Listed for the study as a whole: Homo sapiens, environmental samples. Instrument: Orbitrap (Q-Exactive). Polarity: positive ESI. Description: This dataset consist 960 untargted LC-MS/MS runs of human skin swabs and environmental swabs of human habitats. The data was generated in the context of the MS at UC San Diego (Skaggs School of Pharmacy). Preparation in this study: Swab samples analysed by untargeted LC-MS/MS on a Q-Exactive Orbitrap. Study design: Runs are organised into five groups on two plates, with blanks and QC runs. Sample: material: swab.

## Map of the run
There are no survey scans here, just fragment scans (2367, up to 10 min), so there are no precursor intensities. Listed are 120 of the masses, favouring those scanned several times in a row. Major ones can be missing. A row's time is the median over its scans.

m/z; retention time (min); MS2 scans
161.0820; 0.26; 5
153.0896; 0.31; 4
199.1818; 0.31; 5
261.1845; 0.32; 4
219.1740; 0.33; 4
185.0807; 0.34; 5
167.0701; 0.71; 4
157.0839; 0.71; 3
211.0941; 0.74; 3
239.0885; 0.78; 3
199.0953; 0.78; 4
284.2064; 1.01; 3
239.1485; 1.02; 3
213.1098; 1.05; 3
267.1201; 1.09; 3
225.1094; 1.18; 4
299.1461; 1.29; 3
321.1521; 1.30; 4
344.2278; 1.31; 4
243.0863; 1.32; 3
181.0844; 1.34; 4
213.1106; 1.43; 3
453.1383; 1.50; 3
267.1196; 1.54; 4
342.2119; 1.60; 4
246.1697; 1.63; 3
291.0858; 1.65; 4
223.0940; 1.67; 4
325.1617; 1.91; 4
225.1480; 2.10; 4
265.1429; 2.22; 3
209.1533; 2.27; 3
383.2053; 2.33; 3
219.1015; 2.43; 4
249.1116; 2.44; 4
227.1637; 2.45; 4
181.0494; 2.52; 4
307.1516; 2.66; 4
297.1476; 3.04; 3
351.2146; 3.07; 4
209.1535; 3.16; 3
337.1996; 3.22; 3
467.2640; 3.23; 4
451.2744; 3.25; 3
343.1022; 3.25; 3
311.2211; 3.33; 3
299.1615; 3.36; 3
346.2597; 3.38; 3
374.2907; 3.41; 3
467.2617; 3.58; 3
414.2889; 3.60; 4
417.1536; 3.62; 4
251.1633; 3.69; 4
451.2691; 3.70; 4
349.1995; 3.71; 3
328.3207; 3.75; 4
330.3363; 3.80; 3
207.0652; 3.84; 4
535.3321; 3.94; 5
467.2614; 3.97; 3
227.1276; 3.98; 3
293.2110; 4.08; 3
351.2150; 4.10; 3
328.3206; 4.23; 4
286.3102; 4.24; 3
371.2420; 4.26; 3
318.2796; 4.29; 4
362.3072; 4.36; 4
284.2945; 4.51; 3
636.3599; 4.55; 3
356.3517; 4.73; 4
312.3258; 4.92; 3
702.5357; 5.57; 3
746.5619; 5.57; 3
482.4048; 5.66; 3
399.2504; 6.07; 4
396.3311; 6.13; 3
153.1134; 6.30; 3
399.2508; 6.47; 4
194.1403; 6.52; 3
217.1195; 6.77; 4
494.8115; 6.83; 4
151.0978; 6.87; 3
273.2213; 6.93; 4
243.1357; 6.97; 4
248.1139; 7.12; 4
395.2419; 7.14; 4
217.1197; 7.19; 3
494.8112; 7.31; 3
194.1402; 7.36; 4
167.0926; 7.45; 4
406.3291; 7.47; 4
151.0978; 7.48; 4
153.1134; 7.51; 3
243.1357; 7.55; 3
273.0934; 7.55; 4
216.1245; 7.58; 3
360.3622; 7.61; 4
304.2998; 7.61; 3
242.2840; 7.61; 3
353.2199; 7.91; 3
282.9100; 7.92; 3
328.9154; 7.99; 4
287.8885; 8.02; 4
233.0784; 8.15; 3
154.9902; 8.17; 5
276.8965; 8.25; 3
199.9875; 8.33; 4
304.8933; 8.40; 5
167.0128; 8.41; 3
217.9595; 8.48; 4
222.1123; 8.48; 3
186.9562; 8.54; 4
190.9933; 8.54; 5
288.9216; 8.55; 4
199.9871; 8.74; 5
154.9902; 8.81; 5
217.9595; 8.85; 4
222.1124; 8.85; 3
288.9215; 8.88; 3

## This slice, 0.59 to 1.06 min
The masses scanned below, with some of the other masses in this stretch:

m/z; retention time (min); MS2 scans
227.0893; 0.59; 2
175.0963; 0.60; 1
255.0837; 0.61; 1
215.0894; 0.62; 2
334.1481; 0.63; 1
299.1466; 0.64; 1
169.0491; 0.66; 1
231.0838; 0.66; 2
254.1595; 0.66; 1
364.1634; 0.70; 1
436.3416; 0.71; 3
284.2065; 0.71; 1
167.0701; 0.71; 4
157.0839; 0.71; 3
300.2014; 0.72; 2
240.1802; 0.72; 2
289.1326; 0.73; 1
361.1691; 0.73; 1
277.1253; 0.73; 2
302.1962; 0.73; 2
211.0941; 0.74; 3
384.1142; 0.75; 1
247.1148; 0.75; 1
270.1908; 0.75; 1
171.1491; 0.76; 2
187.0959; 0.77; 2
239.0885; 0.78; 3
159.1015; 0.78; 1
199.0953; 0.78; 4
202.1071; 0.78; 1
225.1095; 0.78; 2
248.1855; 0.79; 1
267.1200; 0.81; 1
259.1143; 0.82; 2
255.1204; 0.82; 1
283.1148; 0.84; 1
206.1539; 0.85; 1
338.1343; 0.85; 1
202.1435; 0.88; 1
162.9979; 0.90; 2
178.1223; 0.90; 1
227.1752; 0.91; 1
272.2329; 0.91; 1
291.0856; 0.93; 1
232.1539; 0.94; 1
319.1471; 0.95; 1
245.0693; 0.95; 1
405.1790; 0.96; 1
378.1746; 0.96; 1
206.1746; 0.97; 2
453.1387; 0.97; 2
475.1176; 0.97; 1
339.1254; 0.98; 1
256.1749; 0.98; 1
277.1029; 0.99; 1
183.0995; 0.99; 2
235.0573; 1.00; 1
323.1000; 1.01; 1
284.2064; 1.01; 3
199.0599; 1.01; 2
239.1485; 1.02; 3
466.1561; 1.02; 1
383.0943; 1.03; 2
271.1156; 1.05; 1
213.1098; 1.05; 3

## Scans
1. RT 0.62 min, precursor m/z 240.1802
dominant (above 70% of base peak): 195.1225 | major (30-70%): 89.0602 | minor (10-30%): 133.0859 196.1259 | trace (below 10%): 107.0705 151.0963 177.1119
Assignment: Likely 3,6,9,12-Tetraoxatetradecan-1-ol, CCOCCOCCOCCOCCO (C10H22O5, [M+NH4]+). Class: Organooxygen compounds.
Assigned peaks: 89.0602 C4H9O2+; 107.0705 C4H11O3+; 151.0963 C6H15O4+ (loss of C4H11NO); 177.1119 C8H17O4+; 195.1225 C8H19O5+ (loss of C2H7N)
Candidates for C10H22O5 [M+NH4]+, with the chance of each: 3,6,9,12-Tetraoxatetradecan-1-ol, CCOCCOCCOCCOCCO, p=0.73; none of these, p=0.27

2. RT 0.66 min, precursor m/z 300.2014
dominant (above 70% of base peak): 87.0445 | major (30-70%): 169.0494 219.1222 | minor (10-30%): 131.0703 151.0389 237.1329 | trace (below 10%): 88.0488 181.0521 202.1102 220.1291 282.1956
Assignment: [M+NH4]+ of C12H26O7; a weak lead is Hexaethylene glycol, OCCOCCOCCOCCOCCOCCO or something close to it.
Assigned peaks: 87.0445 C4H7O2+; 131.0703 C6H11O3+; 219.1222 C10H19O5+; 237.1329 C10H21O6+
Candidates for C12H26O7 [M+NH4]+, with the chance of each: Hexaethylene glycol, OCCOCCOCCOCCOCCOCCO, p=0.29; none of these, p=0.71

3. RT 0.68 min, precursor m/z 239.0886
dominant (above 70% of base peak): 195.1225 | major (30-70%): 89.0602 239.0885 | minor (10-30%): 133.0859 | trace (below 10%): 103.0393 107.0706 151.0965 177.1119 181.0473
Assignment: The ion is C10H16NaO5+. A better scan would help confirm this.

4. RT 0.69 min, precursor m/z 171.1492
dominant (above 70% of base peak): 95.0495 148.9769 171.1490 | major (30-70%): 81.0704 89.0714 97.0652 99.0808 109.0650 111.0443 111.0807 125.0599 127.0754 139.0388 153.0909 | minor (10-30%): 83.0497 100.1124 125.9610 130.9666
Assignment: Likely formula C9H18N2O ([M+H]+, ion C9H19N2O+). Much of the strong signal is not assigned to this ion.

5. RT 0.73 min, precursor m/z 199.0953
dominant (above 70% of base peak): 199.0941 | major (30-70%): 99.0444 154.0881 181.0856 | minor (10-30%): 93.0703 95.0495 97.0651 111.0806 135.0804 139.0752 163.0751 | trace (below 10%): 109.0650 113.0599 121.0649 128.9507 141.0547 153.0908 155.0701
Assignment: Mass differences fit H2O to 181.0856, 2 H2O to 163.0751, C2H4O2 to 139.0752, CH2O2 + H2O to 135.0804. Fragments with one fitting formula: 155.0701 C8H11O3+, 141.0547 C7H9O3+, 135.0804 C9H11O+, 121.0649 C8H9O+, 113.0599 C6H9O2+, 111.0806 C7H11O+, 109.0650 C7H9O+, 99.0444 C5H7O2+, 97.0651 C6H9O+, 95.0495 C6H7O+, 93.0703 C7H9+. No formula scored well. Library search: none.

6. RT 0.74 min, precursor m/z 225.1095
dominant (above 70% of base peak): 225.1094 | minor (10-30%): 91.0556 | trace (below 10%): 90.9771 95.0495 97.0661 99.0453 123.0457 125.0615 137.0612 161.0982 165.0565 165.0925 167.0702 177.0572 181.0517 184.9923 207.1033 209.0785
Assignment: Best ion formula, uncertain: C10H18NaO4+.

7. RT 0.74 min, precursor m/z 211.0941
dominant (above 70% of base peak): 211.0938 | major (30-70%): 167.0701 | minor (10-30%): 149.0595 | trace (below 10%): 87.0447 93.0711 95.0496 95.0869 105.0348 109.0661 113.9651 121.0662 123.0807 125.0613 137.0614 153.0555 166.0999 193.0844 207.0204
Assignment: Best ion formula, uncertain: C9H16NaO4+. A better scan would help confirm this.

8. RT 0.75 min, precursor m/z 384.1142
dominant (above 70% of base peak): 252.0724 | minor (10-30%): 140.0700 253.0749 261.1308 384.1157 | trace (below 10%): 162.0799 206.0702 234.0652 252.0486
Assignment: Likely S-N6-succinyladenosine, O=C(O)CC(Nc1ncnc2c1ncn2C1OC(CO)C(O)C1O)C(=O)O (C14H17N5O8, [M+H]+).
Assigned peaks: 140.0700 C7H10NO2+; 252.0724 C9H10N5O4+; 384.1157 C14H18N5O8+ (precursor)
Candidates for C14H17N5O8 [M+H]+, with the chance of each: S-N6-succinyladenosine, O=C(O)CC(Nc1ncnc2c1ncn2C1OC(CO)C(O)C1O)C(=O)O, p=0.81; Nc1nc2c(c(=O)[nH]1)n(CC=CC(=O)O)c(=O)n2C1OC(CO)C(O)C1O, p=0.05; O=C(O)CN(CC(=O)O)c1ncnc2c1ncn2C1OC(CO)C(O)C1O, p=0.04; none of these, p=0.10

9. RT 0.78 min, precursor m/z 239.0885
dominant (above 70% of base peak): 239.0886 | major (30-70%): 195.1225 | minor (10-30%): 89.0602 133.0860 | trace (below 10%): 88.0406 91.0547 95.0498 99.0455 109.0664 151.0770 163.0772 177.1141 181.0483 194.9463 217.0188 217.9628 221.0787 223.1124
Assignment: Likely formula C10H16O5 ([M+Na]+, ion C10H16NaO5+). A better scan would help confirm this.
Assigned peaks: 89.0602 C4H9O2+; 91.0547 C7H7+; 95.0498 C6H7O+; 133.0860 C6H13O3+; 221.0787 C10H14NaO4+ (loss of H2O); 239.0886 C10H16NaO5+ (precursor)

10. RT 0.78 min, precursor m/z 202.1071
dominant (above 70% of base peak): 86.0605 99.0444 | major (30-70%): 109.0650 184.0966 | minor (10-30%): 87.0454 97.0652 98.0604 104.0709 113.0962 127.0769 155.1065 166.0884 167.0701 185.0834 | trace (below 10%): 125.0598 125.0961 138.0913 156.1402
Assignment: The ion is C9H16NO4+.
Assigned peaks: 86.0605 C4H8NO+; 97.0652 C6H9O+; 98.0604 C5H8NO+; 99.0444 C5H7O2+; 104.0709 C4H10NO2+ (loss of C5H6O2); 109.0650 C7H9O+ (loss of C2H7NO3); 113.0962 C7H13O+ (loss of C2H3NO3); 125.0598 C7H9O2+ (loss of C2H7NO2); 125.0961 C8H13O+ (loss of CH3NO3); 138.0913 C8H12NO+ (loss of CH2O2 + H2O); 167.0701 C9H11O3+ (loss of H2O + NH3); 184.0966 C9H14NO3+ (loss of H2O)

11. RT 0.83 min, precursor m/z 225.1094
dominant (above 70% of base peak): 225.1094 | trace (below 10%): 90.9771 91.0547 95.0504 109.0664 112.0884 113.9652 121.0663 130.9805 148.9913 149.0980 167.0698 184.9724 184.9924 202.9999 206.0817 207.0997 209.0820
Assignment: Best ion formula, uncertain: C10H18NaO4+.

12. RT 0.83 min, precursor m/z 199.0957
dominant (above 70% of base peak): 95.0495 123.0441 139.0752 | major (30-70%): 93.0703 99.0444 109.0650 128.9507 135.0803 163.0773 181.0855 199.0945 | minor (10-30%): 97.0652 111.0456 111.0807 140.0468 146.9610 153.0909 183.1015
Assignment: Mass differences fit H2O to 181.0855, CH2O2 to 153.0909, C2H4O2 to 139.0752, CH2O2 + H2O to 135.0803. Fragments with one fitting formula: 135.0803 C9H11O+, 123.0441 C7H7O2+, 111.0807 C7H11O+, 109.0650 C7H9O+, 99.0444 C5H7O2+, 97.0652 C6H9O+, 95.0495 C6H7O+, 93.0703 C7H9+. No formula scored well. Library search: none.

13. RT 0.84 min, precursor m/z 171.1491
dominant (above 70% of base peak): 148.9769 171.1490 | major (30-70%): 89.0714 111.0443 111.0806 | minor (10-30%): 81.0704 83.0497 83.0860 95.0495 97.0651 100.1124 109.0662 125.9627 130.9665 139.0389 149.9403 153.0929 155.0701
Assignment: Best ion formula, uncertain: C9H19N2O+. Much of the strong signal is not assigned to this ion.

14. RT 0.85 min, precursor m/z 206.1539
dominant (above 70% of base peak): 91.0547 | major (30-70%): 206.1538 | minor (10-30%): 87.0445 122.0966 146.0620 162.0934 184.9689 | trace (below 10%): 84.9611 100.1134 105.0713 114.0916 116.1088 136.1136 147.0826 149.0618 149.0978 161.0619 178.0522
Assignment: Best ion formula, uncertain: C13H20NO+. This ion alone may not settle the call.
Assigned peaks: 91.0547 C7H7+; 114.0916 C6H12NO+ (loss of C7H8); 122.0966 C8H12N+ (loss of C5H8O); 206.1538 C13H20NO+ (precursor)

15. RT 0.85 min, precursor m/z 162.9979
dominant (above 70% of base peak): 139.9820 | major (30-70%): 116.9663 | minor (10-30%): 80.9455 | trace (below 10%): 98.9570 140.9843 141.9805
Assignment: Likely inorganic or metal-containing ion.

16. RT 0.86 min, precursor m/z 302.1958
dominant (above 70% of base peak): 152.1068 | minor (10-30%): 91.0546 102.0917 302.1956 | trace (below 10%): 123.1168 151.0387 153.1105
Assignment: Best ion formula, uncertain: C15H28NO5+.
Assigned peaks: 91.0546 C7H7+; 123.1168 C9H15+; 151.0387 C8H7O3+; 152.1068 C9H14NO+; 302.1956 C15H28NO5+ (precursor)

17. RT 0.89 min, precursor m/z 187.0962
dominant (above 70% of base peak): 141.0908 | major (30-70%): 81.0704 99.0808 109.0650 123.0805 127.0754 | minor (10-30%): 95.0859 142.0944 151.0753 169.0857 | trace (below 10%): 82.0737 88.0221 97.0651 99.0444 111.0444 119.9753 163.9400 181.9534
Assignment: The ion is C9H15O4+.
Assigned peaks: 81.0704 C6H9+; 95.0859 C7H11+ (loss of C2H4O4); 97.0651 C6H9O+ (loss of C3H6O3); 99.0444 C5H7O2+ (loss of C4H8O2); 99.0808 C6H11O+ (loss of C3H4O3); 109.0650 C7H9O+ (loss of C2H6O3); 111.0444 C6H7O2+ (loss of C3H8O2); 123.0805 C8H11O+ (loss of CH2O2 + H2O); 127.0754 C7H11O2+ (loss of C2H4O2); 141.0908 C8H13O2+ (loss of CH2O2); 151.0753 C9H11O2+ (loss of 2 H2O); 169.0857 C9H13O3+ (loss of H2O)

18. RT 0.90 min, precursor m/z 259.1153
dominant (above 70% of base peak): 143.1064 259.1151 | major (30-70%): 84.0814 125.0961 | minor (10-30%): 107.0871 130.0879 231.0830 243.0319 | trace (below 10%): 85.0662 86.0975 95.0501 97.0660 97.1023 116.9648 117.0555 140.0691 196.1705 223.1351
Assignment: Fragments with one fitting formula: 143.1064 C8H15O2+, 84.0814 C5H10N+. Possible markers: 84.0814 (lysine or pipecolate immonium). No formula scored well. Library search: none.

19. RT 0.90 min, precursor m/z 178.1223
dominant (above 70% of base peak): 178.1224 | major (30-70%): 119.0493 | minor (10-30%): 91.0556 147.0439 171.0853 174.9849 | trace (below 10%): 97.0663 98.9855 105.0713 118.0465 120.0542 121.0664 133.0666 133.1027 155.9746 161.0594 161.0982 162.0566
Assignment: Best ion formula, uncertain: C11H16NO+.

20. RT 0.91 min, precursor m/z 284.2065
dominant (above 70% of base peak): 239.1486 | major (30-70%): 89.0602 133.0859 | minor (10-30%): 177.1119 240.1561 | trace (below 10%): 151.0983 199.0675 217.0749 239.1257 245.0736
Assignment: Likely formula C12H26O6 ([M+NH4]+, ion C12H30NO6+). A better scan would help confirm this.
Assigned peaks: 89.0602 C4H9O2+; 133.0859 C6H13O3+; 239.1486 C10H23O6+ (loss of C2H7N)

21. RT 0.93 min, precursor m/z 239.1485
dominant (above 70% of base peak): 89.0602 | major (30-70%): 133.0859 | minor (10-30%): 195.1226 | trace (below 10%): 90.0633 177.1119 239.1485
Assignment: Likely pentaethylene glycol, OCCOCCOCCOCCOCCO (C10H22O6, [M+H]+). Class: Organooxygen compounds.
Assigned peaks: 89.0602 C4H9O2+; 133.0859 C6H13O3+; 177.1119 C8H17O4+ (loss of C2H6O2); 195.1226 C8H19O5+ (loss of C2H4O); 239.1485 C10H23O6+ (precursor)
Candidates for C10H22O6 [M+H]+, with the chance of each: pentaethylene glycol, OCCOCCOCCOCCOCCO, p=0.79; none of these, p=0.21

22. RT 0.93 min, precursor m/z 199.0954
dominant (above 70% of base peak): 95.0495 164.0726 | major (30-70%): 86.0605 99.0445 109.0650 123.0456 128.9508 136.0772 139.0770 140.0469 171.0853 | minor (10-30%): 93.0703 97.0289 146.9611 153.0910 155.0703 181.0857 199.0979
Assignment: Likely formula C10H14O4 ([M+H]+, ion C10H15O4+). Much of the strong signal is not assigned to this ion.

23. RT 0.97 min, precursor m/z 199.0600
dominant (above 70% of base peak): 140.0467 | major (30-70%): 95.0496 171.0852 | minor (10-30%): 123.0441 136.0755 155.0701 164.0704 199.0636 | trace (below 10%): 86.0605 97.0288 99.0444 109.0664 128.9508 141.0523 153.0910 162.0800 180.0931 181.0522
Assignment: Likely formula C9H10O5 ([M+H]+, ion C9H11O5+). Class: Benzene and substituted derivatives. A better scan would help confirm this.
Assigned peaks: 95.0496 C6H7O+; 97.0288 C5H5O2+; 99.0444 C5H7O2+; 123.0441 C7H7O2+ (loss of C2H4O3); 140.0467 C7H8O3+•; 155.0701 C8H11O3+ (loss of CO2)

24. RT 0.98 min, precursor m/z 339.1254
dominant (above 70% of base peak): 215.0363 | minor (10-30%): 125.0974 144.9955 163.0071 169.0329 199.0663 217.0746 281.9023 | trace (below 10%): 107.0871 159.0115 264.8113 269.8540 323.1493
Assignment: Probably not a sample metabolite as such: iron adduct ion, FeC16H27O4+. A better scan would help confirm this.

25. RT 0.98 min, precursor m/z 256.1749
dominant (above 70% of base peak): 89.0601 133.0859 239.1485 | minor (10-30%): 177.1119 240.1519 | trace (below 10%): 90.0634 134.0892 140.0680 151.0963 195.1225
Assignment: Appears at about the same time as scan 21, and the two masses fit one molecule, C10H22O6, as [M+H]+ there and [M+NH4]+ here. pentaethylene glycol, OCCOCCOCCOCCOCCO; C10H22O6, [M+NH4]+. No standard was run.
Assigned peaks: 89.0601 C4H9O2+; 133.0859 C6H13O3+; 151.0963 C6H15O4+; 177.1119 C8H17O4+; 195.1225 C8H19O5+ (loss of C2H7NO); 239.1485 C10H23O6+ (loss of NH3)
Candidates for C10H22O6 [M+NH4]+, with the chance of each: pentaethylene glycol, OCCOCCOCCOCCOCCO, p=0.91; none of these, p=0.09

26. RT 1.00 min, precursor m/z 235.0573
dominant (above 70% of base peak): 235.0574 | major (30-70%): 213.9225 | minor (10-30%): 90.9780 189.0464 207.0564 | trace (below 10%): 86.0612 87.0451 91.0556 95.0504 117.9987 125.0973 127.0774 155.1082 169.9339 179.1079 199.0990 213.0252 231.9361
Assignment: Best ion formula, uncertain: C10H12NaO5+. A better scan would help confirm this.

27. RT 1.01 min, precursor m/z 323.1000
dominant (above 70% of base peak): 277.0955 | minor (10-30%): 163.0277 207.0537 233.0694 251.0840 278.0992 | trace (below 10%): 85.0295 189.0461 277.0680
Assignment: Likely metal adduct ion.

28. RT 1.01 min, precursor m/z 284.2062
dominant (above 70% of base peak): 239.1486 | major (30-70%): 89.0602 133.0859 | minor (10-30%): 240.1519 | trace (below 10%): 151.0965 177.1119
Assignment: Tentatively 3,6,9,12,15-Pentaoxaheptadecan-1-ol, CCOCCOCCOCCOCCOCCO (C12H26O6, [M+NH4]+). Class: Organooxygen compounds.
Assigned peaks: 89.0602 C4H9O2+; 133.0859 C6H13O3+; 151.0965 C6H15O4+; 239.1486 C10H23O6+ (loss of C2H7N)
Candidates for C12H26O6 [M+NH4]+, with the chance of each: 3,6,9,12,15-Pentaoxaheptadecan-1-ol, CCOCCOCCOCCOCCOCCO, p=0.55; none of these, p=0.45

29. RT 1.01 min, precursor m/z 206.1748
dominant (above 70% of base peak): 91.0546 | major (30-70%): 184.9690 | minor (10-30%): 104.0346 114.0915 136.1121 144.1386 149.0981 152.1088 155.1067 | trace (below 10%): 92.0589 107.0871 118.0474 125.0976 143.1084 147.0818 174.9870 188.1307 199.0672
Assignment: Best ion formula, uncertain: C10H24NO3+.
Assigned peaks: 91.0546 C7H7+

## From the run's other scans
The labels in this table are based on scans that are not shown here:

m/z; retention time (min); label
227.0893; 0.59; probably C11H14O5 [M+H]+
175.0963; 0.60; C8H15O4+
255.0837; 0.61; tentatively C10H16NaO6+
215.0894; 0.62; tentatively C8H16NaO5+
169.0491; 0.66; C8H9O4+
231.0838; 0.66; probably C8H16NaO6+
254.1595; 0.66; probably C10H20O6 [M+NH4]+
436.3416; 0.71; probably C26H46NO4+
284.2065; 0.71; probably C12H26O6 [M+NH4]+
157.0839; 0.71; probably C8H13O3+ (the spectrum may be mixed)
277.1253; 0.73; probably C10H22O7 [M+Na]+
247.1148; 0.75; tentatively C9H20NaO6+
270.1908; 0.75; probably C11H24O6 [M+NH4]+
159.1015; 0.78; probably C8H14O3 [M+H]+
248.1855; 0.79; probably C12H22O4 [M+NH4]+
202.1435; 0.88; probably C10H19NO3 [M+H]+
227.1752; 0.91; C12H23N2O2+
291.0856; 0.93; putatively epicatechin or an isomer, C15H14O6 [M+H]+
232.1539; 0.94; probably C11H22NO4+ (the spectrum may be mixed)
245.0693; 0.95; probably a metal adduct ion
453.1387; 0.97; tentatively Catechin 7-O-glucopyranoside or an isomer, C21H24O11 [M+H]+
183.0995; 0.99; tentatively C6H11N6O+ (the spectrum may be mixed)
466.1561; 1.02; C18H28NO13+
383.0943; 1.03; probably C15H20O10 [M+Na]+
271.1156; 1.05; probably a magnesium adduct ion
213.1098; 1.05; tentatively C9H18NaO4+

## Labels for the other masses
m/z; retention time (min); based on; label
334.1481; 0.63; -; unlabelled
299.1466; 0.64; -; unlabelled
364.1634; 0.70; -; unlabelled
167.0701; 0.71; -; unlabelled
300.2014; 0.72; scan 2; tentatively Hexaethylene glycol or an isomer, C12H26O7 [M+NH4]+, usually a lab contaminant
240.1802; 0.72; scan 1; likely 3,6,9,12-Tetraoxatetradecan-1-ol, C10H22O5 [M+NH4]+, usually a lab contaminant
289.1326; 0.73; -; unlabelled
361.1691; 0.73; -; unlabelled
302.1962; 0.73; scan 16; tentatively C15H28NO5+
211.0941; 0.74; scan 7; tentatively C9H16NaO4+
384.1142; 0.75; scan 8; likely S-N6-succinyladenosine, C14H17N5O8 [M+H]+
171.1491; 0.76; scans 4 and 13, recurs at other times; probably C9H18N2O [M+H]+ (the spectrum may be mixed) (perhaps background, or a peak's tail)
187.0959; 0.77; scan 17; C9H15O4+
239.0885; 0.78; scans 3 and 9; probably C10H16O5 [M+Na]+
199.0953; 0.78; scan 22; probably C10H14O4 [M+H]+ (the spectrum may be mixed)
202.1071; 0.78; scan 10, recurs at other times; C9H16NO4+ (perhaps background, or a peak's tail)
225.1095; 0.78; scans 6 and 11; tentatively C10H18NaO4+
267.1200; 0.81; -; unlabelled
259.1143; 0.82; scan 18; unlabelled
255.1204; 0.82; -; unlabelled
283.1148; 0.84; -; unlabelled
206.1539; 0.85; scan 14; tentatively C13H20NO+
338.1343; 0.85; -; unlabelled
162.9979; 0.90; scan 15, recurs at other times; probably an inorganic or metal-containing ion (perhaps background, or a peak's tail)
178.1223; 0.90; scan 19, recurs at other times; tentatively C11H16NO+ (perhaps background, or a peak's tail)
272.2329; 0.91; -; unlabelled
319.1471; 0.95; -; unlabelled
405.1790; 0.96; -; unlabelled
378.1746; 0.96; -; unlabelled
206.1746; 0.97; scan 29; tentatively C10H24NO3+
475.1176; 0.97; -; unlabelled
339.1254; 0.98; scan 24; probably an iron adduct ion
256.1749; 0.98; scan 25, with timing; probably [M+NH4]+ of the molecule that gives 239.1485 (likely pentaethylene glycol), usually a lab contaminant
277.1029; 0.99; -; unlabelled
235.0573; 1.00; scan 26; tentatively C10H12NaO5+
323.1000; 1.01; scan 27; probably a metal adduct ion
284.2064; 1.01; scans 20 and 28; tentatively 3,6,9,12,15-Pentaoxaheptadecan-1-ol, C12H26O6 [M+NH4]+, usually a lab contaminant
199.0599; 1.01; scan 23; probably C9H10O5 [M+H]+
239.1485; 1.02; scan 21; likely pentaethylene glycol, C10H22O6 [M+H]+, usually a lab contaminant

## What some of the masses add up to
- At 1.02 min, 2 masses probably come from one molecule, likely pentaethylene glycol (C10H22O6), usually a lab contaminant: 239.1485 [M+H]+ and 256.1749 [M+NH4]+.